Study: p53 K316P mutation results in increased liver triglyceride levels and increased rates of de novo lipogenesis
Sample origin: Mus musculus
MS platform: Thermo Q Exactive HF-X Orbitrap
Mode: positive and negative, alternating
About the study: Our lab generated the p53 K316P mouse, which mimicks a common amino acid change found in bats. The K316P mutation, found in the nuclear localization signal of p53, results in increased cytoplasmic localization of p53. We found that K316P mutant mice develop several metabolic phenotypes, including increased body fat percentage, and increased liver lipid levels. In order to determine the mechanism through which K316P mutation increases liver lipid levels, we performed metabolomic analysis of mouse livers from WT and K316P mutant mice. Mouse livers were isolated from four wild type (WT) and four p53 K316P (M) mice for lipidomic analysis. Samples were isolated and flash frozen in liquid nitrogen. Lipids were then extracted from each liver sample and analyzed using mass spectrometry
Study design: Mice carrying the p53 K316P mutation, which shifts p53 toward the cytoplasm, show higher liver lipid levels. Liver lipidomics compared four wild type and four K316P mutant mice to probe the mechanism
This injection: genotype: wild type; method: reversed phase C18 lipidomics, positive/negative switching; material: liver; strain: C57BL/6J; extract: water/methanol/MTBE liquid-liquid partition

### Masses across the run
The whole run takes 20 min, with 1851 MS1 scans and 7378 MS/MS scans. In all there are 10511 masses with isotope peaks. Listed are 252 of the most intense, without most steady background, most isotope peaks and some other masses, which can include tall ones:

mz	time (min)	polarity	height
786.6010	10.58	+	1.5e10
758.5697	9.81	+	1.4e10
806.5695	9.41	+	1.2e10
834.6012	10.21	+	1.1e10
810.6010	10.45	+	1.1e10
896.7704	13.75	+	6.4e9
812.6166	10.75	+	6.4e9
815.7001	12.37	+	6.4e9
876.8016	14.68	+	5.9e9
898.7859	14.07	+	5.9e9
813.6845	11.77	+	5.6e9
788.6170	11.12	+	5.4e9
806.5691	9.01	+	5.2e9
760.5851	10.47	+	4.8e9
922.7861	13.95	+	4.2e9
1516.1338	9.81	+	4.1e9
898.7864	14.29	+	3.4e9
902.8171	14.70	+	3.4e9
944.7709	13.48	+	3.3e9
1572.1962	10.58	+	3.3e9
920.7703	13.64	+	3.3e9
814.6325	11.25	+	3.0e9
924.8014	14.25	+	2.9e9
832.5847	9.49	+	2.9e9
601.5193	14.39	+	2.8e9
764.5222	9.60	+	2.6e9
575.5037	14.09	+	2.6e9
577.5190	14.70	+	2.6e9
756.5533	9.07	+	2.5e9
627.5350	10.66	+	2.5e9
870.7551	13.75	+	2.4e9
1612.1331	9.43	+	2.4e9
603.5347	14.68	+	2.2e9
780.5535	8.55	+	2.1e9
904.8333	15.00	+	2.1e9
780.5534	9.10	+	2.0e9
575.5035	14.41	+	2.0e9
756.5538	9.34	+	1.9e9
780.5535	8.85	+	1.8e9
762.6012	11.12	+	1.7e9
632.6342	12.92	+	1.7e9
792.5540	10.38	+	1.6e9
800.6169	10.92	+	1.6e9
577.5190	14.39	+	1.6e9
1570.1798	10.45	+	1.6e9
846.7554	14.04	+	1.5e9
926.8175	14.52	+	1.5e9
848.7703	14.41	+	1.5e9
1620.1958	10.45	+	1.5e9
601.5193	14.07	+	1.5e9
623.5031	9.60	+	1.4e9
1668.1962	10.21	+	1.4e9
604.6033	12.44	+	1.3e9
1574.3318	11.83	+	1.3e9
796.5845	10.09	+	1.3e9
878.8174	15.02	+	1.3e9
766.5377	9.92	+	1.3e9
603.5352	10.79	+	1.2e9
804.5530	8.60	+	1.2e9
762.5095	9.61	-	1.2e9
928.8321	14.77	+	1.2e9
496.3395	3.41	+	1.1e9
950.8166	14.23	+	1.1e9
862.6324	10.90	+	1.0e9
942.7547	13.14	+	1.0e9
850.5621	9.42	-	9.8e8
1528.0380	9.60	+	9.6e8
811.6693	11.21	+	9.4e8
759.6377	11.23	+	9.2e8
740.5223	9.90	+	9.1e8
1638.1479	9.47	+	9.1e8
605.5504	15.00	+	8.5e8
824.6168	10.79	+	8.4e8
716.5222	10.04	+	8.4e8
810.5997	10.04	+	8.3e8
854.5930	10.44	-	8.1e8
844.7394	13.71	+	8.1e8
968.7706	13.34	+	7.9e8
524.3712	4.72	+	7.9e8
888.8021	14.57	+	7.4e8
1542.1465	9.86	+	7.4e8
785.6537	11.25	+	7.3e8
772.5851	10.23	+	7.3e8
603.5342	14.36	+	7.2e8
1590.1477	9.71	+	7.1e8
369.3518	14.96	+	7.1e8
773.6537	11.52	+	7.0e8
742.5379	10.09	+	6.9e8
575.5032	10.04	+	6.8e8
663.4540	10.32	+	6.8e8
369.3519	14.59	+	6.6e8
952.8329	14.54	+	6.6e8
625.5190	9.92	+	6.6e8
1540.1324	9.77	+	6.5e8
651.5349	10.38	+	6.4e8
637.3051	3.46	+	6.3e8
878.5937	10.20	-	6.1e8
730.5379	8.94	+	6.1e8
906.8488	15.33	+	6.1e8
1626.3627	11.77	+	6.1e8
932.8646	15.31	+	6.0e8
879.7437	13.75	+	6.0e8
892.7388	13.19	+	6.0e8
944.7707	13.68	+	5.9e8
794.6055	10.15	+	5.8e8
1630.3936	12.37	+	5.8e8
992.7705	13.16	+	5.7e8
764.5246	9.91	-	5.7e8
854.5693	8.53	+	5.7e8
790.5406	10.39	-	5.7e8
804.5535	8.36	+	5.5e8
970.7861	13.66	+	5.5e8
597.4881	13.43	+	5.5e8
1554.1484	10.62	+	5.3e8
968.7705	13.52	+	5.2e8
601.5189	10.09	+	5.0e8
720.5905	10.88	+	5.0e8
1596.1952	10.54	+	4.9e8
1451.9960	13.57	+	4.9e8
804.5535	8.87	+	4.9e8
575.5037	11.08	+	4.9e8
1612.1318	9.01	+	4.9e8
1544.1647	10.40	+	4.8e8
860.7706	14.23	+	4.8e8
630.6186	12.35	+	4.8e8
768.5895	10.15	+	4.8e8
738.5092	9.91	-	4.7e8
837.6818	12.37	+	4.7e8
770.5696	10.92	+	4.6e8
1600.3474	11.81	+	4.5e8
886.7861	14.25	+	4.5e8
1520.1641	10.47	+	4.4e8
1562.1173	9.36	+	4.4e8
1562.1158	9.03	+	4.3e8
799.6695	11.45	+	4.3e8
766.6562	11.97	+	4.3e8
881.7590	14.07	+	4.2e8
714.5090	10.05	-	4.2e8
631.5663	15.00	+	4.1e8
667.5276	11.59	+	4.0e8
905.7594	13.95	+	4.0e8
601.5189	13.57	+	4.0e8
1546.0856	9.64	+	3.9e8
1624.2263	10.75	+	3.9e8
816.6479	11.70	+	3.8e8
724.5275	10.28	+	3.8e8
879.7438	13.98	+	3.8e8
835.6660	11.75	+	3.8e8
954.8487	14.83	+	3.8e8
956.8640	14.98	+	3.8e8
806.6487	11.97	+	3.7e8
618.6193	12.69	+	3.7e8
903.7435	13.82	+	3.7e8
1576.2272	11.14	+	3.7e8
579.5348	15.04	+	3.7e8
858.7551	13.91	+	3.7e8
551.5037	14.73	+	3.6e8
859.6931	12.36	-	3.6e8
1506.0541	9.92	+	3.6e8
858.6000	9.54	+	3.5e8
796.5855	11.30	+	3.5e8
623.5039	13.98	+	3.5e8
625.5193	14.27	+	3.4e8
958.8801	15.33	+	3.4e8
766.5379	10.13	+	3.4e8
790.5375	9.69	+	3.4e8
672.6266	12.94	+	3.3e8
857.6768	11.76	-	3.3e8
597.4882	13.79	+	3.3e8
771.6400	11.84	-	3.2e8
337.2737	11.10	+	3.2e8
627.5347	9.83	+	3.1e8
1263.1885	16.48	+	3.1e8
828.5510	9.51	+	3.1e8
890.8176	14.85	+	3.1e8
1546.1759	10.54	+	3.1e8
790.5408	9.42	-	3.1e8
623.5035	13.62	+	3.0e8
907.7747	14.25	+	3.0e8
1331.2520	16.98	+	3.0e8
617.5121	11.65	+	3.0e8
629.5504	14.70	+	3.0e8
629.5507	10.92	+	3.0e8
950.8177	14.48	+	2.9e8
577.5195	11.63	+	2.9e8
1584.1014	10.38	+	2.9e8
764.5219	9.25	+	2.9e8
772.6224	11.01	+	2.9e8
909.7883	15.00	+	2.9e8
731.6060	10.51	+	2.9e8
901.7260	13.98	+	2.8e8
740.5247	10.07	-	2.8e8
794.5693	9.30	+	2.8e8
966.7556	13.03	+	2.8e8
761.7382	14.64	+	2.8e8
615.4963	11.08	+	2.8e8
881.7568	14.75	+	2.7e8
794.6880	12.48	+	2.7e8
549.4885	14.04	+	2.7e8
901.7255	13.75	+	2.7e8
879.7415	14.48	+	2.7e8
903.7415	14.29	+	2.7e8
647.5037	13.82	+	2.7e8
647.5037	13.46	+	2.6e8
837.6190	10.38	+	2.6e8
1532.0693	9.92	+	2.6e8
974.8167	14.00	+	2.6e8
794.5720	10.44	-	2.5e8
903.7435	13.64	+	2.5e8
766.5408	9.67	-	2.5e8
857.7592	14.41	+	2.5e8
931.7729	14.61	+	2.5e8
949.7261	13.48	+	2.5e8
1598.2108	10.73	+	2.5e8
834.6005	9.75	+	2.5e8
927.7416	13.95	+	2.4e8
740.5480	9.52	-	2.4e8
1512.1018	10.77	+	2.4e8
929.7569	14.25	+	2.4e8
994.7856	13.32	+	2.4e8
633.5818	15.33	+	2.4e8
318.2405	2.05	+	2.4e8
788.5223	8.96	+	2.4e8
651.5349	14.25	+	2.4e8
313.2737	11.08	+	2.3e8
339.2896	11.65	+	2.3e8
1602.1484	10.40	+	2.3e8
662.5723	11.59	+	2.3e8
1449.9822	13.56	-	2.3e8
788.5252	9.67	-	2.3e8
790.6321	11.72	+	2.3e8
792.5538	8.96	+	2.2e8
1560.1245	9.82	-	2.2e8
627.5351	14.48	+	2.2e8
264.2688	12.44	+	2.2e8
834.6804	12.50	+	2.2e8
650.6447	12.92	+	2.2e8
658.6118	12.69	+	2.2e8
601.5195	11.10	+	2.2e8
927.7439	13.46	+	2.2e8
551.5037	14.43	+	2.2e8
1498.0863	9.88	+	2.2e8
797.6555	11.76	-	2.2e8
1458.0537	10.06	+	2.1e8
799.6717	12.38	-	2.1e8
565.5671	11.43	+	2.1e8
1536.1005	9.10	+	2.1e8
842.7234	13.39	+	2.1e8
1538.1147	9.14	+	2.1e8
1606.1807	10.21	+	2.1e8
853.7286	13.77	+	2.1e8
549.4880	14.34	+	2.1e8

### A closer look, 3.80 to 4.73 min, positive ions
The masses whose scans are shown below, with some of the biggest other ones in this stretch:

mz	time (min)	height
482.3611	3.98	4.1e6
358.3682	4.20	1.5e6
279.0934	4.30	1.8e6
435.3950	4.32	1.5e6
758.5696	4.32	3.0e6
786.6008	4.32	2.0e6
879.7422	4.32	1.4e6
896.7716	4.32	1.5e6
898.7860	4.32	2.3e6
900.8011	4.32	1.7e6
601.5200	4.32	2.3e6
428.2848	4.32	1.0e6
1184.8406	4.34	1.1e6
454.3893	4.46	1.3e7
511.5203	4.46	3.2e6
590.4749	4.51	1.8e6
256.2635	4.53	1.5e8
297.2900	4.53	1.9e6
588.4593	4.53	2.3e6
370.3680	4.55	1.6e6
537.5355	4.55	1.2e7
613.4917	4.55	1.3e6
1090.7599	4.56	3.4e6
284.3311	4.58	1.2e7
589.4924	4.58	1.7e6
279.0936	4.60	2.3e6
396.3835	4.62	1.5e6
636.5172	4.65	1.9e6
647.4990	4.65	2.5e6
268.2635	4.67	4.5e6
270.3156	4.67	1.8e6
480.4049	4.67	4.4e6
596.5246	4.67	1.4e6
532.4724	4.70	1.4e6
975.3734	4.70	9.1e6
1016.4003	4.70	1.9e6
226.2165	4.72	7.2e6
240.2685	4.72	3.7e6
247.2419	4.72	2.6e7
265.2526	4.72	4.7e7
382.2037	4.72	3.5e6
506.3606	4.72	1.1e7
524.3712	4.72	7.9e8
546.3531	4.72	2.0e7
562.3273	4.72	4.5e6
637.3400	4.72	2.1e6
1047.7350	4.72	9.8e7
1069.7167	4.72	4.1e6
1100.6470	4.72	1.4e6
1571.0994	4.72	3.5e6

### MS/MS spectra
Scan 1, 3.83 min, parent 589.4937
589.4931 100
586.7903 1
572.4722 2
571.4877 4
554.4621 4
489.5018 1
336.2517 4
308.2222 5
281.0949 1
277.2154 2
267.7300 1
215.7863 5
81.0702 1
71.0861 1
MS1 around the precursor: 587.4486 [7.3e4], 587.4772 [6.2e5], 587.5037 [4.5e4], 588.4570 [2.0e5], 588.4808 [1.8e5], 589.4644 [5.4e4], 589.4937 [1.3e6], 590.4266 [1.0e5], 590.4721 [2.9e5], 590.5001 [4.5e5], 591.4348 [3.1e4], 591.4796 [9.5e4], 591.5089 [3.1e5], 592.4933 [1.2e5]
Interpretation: Low-mass fragments fit 81.0702 C6H9+, 71.0861 C5H11+.

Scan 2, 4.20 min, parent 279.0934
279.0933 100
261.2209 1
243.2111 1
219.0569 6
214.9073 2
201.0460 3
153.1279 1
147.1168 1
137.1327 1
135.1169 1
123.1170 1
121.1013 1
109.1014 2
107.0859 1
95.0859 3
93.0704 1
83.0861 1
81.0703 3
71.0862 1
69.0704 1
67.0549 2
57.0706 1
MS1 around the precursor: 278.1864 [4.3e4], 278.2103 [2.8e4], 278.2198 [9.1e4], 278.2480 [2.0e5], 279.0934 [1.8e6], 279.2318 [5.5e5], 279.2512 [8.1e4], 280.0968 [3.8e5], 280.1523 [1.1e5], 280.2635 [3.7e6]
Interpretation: Ion formula C18H16OP+; adduct and structure open.

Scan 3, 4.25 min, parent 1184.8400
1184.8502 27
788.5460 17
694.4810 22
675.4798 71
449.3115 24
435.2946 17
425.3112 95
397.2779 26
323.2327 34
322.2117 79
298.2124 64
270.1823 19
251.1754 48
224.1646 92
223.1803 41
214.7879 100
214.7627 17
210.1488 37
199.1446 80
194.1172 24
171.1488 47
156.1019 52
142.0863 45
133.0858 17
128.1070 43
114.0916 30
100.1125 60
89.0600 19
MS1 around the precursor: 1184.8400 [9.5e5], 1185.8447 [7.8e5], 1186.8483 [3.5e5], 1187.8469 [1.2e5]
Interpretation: Ion formula C62H110N11O11+; adduct and structure open. Confidence 0.92.
Annotated peaks:
100.1125: C6H14N+
114.0916: C6H12NO+
128.1070: C7H14NO+
142.0863: C7H12NO2+
156.1019: C8H14NO2+
194.1172: C9H14N4O+•
199.1446: C10H19N2O2+
210.1488: C12H20NO2+
224.1646: C13H22NO2+
251.1754: C14H23N2O2+
270.1823: C13H24N3O3+
322.2117: C13H24N9O+
1184.8502: C62H110N11O11+ (precursor)

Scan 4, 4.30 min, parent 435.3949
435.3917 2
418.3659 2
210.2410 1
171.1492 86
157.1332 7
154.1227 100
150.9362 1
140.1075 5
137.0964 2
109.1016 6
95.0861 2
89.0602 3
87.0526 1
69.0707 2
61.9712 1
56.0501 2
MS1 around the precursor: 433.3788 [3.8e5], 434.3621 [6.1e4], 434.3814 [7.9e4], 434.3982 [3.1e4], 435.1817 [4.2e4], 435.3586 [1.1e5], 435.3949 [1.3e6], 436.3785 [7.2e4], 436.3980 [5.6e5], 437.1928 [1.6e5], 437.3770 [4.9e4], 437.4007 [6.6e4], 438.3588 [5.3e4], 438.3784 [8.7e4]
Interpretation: Ion formula C27H51N2O2+; adduct and structure open. Confidence 1.00.
Annotated peaks:
109.1016: C8H13+
140.1075: C8H14NO+
154.1227: C9H16NO+
157.1332: C8H17N2O+
171.1492: C9H19N2O+
435.3917: C27H51N2O2+ (precursor)

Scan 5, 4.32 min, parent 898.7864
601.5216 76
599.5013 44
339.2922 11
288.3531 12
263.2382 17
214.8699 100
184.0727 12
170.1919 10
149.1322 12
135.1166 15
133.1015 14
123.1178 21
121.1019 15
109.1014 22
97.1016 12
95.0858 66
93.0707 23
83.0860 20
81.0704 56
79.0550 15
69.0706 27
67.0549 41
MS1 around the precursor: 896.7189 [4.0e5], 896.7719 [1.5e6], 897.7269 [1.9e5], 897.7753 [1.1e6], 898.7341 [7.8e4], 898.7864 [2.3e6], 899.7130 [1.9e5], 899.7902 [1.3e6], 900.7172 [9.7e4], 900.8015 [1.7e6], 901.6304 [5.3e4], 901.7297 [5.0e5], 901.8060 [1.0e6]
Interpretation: Lipid: TG 54:5 (C57H100O6, [M+NH4]+). Only the total of carbons and double bonds is known.
Annotated peaks:
67.0549: C5H7+
69.0706: C5H9+
79.0550: C6H7+
81.0704: C6H9+
83.0860: C6H11+
93.0707: C7H9+
95.0858: C7H11+
97.1016: C7H13+
109.1014: C8H13+
121.1019: C9H13+
123.1178: C9H15+
133.1015: C10H13+
135.1166: C10H15+
149.1322: C11H17+
170.1919: C11H24N+
263.2382: C18H31O+
339.2922: C21H39O3+
601.5216: C39H69O4+

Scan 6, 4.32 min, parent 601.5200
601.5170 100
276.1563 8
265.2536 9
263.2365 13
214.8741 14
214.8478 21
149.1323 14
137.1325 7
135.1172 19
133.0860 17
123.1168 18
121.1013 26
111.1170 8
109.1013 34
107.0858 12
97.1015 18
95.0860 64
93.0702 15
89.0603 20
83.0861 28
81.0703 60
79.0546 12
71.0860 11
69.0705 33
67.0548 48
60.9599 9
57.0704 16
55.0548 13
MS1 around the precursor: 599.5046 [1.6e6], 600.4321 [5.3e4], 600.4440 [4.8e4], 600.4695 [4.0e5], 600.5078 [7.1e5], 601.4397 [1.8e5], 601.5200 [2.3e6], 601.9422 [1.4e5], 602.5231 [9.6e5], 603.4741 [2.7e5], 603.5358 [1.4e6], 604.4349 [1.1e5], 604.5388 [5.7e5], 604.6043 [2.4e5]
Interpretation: Low-mass fragments fit 149.1323 C11H17+, 137.1325 C10H17+, 135.1172 C10H15+, 123.1168 C9H15+, 121.1013 C9H13+, 111.1170 C8H15+, 109.1013 C8H13+, 107.0858 C8H11+, 97.1015 C7H13+, 95.0860 C7H11+, 93.0702 C7H9+, 89.0603 C4H9O2+, 83.0861 C6H11+, 81.0703 C6H9+, 79.0546 C6H7+, 71.0860 C5H11+, 69.0705 C5H9+, 67.0548 C5H7+, 57.0704 C4H9+, 55.0548 C4H7+.

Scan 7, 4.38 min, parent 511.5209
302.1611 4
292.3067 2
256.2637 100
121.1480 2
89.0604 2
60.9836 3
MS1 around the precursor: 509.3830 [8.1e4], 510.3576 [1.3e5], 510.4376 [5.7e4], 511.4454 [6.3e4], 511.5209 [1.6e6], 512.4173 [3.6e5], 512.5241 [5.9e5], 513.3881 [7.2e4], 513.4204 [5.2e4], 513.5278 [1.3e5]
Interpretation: Ion formula probably C32H67N2O2+. Confidence 0.68.
Annotated peaks:
256.2637: C16H34NO+

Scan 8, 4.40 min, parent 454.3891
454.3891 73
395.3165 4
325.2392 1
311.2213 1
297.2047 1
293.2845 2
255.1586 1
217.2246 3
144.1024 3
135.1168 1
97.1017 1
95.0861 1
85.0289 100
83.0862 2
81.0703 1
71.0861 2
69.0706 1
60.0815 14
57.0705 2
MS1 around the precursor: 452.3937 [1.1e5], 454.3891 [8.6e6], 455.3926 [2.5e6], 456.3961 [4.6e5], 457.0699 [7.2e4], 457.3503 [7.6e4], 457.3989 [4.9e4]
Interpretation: Lipid: CAR 20:1 (C27H51NO4, [M+H]+). Double-bond position and branching are not determined.
Annotated peaks:
60.0815: C3H10N+
85.0289: C4H5O2+
454.3891: C27H52NO4+ (precursor)

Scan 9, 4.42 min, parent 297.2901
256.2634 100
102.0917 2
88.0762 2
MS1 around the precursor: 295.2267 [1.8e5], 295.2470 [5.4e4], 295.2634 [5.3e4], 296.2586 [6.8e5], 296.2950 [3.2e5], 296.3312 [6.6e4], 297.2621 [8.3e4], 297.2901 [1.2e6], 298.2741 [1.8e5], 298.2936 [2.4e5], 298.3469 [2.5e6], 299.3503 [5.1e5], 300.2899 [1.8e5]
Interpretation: Ion formula probably C18H37N2O+. Confidence 0.77.
Annotated peaks:
256.2634: C16H34NO+ (loss of C2H3N)

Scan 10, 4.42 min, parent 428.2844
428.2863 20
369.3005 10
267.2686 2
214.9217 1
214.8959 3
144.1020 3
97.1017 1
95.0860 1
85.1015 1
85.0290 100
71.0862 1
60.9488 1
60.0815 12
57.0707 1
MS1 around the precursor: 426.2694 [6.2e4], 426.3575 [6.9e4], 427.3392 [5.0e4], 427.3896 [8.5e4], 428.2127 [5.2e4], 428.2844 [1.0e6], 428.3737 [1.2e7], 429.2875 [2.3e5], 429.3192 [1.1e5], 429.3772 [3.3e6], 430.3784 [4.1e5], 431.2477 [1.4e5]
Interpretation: Low-mass fragments fit 85.0290 C4H5O2+, 60.0815 C3H10N+. Candidate ion formulas, none certain: C19H42NO9+ 0.36; C23H42NO4S+ 0.13. The spectrum may be mixed.

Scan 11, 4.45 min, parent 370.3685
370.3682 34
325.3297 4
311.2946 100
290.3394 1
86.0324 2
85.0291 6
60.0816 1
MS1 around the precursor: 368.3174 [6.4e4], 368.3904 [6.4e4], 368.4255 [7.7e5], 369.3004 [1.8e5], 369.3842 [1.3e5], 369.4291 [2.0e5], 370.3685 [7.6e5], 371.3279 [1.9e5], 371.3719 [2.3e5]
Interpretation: [M]+ of C23H48NO2; probably Choline stearate, CCCCCCCCCCCCCCCCCC(=O)OCC[N+](C)(C)C or a near isomer. Confidence 0.72.
Annotated peaks:
85.0291: C4H5O2+
311.2946: C20H39O2+ (loss of C3H9N)
370.3682: C23H48NO2+ (precursor)

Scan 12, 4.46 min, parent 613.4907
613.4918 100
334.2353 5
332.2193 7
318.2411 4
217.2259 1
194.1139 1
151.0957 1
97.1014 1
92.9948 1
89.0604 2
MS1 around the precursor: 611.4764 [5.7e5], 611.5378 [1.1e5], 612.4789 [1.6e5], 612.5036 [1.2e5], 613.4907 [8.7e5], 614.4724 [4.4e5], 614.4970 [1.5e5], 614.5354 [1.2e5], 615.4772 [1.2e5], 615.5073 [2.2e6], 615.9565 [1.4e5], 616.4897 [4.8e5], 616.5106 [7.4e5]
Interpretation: Low-mass fragments fit 97.1014 C7H13+, 89.0604 C4H9O2+.

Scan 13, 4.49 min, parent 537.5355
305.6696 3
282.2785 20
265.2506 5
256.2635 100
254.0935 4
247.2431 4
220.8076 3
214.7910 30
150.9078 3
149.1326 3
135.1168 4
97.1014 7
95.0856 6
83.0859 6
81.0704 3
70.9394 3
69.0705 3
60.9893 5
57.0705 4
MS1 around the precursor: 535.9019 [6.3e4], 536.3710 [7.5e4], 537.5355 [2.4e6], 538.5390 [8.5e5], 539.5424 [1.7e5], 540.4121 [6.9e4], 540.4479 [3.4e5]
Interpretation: Ion formula C34H69N2O2+; adduct and structure open. Confidence 0.96. Likely class: Fatty Acyls.
Annotated peaks:
57.0705: C4H9+
83.0859: C6H11+
95.0856: C7H11+
97.1014: C7H13+
247.2431: C18H31+
256.2635: C16H34NO+

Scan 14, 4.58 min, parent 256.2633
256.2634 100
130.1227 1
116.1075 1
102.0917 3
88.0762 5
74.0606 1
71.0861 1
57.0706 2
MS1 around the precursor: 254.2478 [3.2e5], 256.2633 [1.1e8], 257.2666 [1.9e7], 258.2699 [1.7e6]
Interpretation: [M+H]+ of Palmitamide (C16H33NO); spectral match. CCCCCCCCCCCCCCCC(N)=O Shorthand FA 16:0 amide. The spectrum does not place double bonds or branches. (Lipids and lipid-like molecules / Fatty Acyls).
Annotated peaks:
57.0706: C4H9+
71.0861: C5H11+
74.0606: C3H8NO+
88.0762: C4H10NO+
102.0917: C5H12NO+
116.1075: C6H14NO+
130.1227: C7H16NO+
256.2634: C16H34NO+ (precursor)

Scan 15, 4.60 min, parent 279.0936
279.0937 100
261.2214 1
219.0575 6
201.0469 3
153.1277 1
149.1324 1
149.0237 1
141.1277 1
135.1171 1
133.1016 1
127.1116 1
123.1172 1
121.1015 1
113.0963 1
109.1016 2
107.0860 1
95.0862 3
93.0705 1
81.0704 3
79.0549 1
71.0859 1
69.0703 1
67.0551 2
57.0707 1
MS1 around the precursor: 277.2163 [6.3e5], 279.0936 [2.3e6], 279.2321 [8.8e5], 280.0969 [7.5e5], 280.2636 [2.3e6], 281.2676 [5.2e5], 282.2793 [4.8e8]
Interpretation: Ion formula C18H16OP+; adduct and structure open.

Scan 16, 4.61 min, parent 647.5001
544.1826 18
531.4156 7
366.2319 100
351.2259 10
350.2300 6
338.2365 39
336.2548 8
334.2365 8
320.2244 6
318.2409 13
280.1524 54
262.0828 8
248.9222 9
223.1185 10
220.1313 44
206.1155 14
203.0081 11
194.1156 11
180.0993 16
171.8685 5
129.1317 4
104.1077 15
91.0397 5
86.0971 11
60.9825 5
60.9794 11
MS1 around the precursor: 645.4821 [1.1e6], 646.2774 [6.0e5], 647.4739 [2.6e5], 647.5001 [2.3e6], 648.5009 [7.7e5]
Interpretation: Low-mass fragments fit 104.1077 C5H14NO+, 86.0971 C5H12N+.

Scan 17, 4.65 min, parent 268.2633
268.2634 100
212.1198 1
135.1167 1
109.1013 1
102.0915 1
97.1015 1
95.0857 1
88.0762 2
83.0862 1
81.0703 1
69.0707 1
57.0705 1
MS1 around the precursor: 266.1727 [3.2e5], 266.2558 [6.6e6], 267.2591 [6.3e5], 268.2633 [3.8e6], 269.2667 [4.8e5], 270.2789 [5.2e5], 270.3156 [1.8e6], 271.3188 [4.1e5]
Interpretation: Ion formula C17H34NO+; adduct and structure open. Confidence 0.97.
Annotated peaks:
57.0705: C4H9+
69.0707: C5H9+
81.0703: C6H9+
83.0862: C6H11+
88.0762: C4H10NO+
95.0857: C7H11+
97.1015: C7H13+
102.0915: C5H12NO+
109.1013: C8H13+
135.1167: C10H15+
268.2634: C17H34NO+ (precursor)

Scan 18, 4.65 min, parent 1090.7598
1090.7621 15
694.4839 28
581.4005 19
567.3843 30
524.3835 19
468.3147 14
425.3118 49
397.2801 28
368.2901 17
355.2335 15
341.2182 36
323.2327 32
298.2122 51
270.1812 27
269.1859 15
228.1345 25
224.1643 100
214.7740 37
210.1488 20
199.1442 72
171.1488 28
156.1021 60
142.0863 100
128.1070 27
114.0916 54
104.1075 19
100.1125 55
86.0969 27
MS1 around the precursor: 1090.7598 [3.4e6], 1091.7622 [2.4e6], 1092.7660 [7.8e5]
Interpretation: Ion C55H100N11O11+, likely [M+H]+ of C55H99N11O11; structure open. Confidence 0.78.
Annotated peaks:
86.0969: C5H12N+
100.1125: C6H14N+
104.1075: C5H14NO+
114.0916: C6H12NO+
128.1070: C7H14NO+
142.0863: C7H12NO2+
156.1021: C8H14NO2+
199.1442: C10H19N2O2+
210.1488: C12H20NO2+
228.1345: C10H18N3O3+
368.2901: C16H34N9O+
1090.7621: C55H100N11O11+ (precursor)
Candidates for C55H99N11O11 [M+H]+, with the chance of each:
CCC1NC(=O)CN(C)C(=O)C(C(C)C)N(C)C(=O)C(CC(C)C)N(C)C(=O)C(CC(C)C)N(C)C(=O)C(C)NC(=O)C(C)NC(=O)C(CC(C)C)N(C)C(=O)C(C(C)C)NC(=O)C(CC(C)C)N(C)C(=O)CN(C)C1=O, p=0.17
none of these, p=0.83

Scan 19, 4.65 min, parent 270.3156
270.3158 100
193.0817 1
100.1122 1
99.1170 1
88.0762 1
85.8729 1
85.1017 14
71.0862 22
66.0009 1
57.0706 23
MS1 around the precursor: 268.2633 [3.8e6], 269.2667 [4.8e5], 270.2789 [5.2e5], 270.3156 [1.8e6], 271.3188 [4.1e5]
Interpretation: Ion formula C18H40N+; adduct and structure open. Confidence 1.00. Likely class: Organonitrogen compounds.
Annotated peaks:
57.0706: C4H9+
71.0862: C5H11+
85.1017: C6H13+
270.3158: C18H40N+ (precursor)

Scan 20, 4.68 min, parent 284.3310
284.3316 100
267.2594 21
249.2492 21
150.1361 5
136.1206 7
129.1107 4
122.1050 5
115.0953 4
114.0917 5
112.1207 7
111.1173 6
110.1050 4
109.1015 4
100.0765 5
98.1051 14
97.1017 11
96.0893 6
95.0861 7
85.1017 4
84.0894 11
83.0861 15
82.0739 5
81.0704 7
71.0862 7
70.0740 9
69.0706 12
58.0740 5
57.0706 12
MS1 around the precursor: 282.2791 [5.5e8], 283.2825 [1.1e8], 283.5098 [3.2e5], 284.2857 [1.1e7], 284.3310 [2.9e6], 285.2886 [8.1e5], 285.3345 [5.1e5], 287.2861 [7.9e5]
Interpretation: Ion formula C19H42N+; adduct and structure open. A better scan would help confirm this. The spectrum may be mixed.

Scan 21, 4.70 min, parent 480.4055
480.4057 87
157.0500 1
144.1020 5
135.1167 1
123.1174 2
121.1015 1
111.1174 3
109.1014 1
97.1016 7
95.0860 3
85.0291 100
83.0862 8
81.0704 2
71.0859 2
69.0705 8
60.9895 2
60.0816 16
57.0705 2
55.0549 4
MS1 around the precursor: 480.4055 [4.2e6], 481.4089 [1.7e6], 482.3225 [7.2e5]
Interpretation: Ion formula C29H54NO4+; adduct and structure open. Confidence 1.00. Likely class: Fatty Acyls.
Annotated peaks:
60.0816: C3H10N+
69.0705: C5H9+
83.0862: C6H11+
85.0291: C4H5O2+
97.1016: C7H13+
144.1020: C7H14NO2+
480.4057: C29H54NO4+ (precursor)

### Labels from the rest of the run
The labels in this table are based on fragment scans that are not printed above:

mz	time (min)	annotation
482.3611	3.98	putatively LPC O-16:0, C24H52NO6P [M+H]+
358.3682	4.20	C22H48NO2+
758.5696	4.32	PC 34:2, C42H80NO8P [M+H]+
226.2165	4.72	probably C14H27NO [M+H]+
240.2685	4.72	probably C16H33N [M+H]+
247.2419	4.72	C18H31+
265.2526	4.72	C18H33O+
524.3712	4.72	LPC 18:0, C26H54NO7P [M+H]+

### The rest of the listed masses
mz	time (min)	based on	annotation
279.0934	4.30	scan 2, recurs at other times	probably C18H16OP+ (perhaps background, or a peak's tail)
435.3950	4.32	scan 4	C27H51N2O2+
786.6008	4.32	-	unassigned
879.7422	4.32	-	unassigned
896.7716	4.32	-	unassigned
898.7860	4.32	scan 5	TG 54:5, C57H100O6 [M+NH4]+
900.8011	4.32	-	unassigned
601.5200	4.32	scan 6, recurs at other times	unassigned (perhaps background, or a peak's tail)
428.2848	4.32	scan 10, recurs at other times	unassigned (perhaps background, or a peak's tail)
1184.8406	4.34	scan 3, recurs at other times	C62H110N11O11+ (perhaps background, or a peak's tail)
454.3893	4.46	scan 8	CAR 20:1, C27H51NO4 [M+H]+
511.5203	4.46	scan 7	tentatively C32H67N2O2+
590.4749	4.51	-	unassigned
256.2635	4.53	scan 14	putatively Palmitamide or an isomer, C16H33NO [M+H]+, usually a lab contaminant
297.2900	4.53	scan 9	tentatively C18H37N2O+
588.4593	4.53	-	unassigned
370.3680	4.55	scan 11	likely Choline stearate or an isomer, C23H48NO2 [M]+
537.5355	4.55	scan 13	C34H69N2O2+
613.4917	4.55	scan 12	unassigned
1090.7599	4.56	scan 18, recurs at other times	probably C55H99N11O11 [M+H]+ (perhaps background, or a peak's tail)
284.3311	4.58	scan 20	probably C19H42N+ (the spectrum may be mixed)
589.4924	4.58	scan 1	unassigned
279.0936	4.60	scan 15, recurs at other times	probably C18H16OP+ (perhaps background, or a peak's tail)
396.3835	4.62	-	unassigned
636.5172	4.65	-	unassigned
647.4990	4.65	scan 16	unassigned
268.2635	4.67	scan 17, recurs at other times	C17H34NO+ (perhaps background, or a peak's tail)
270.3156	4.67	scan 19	C18H40N+
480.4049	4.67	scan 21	C29H54NO4+
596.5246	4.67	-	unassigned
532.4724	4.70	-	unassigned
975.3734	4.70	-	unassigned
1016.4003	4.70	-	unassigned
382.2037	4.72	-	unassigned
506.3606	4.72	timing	probably [M+H-H2O]+ of the molecule that gives 524.3712 (LPC 18:0)
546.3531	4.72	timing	probably [M+Na]+ of the molecule that gives 524.3712 (LPC 18:0)
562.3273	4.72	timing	probably [M+K]+ of the molecule that gives 524.3712 (LPC 18:0)
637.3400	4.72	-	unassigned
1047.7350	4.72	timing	probably [2M+H]+ of the molecule that gives 524.3712 (LPC 18:0)
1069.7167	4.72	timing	probably [2M+Na]+ of the molecule that gives 524.3712 (LPC 18:0)
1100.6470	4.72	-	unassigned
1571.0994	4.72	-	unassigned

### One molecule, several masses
- At 4.72 min, 6 masses probably come from one molecule, LPC 18:0 (C26H54NO7P): 524.3712 [M+H]+, 546.3531 [M+Na]+, 562.3273 [M+K]+, 506.3606 [M+H-H2O]+, 1047.7350 [2M+H]+ and 1069.7167 [2M+Na]+.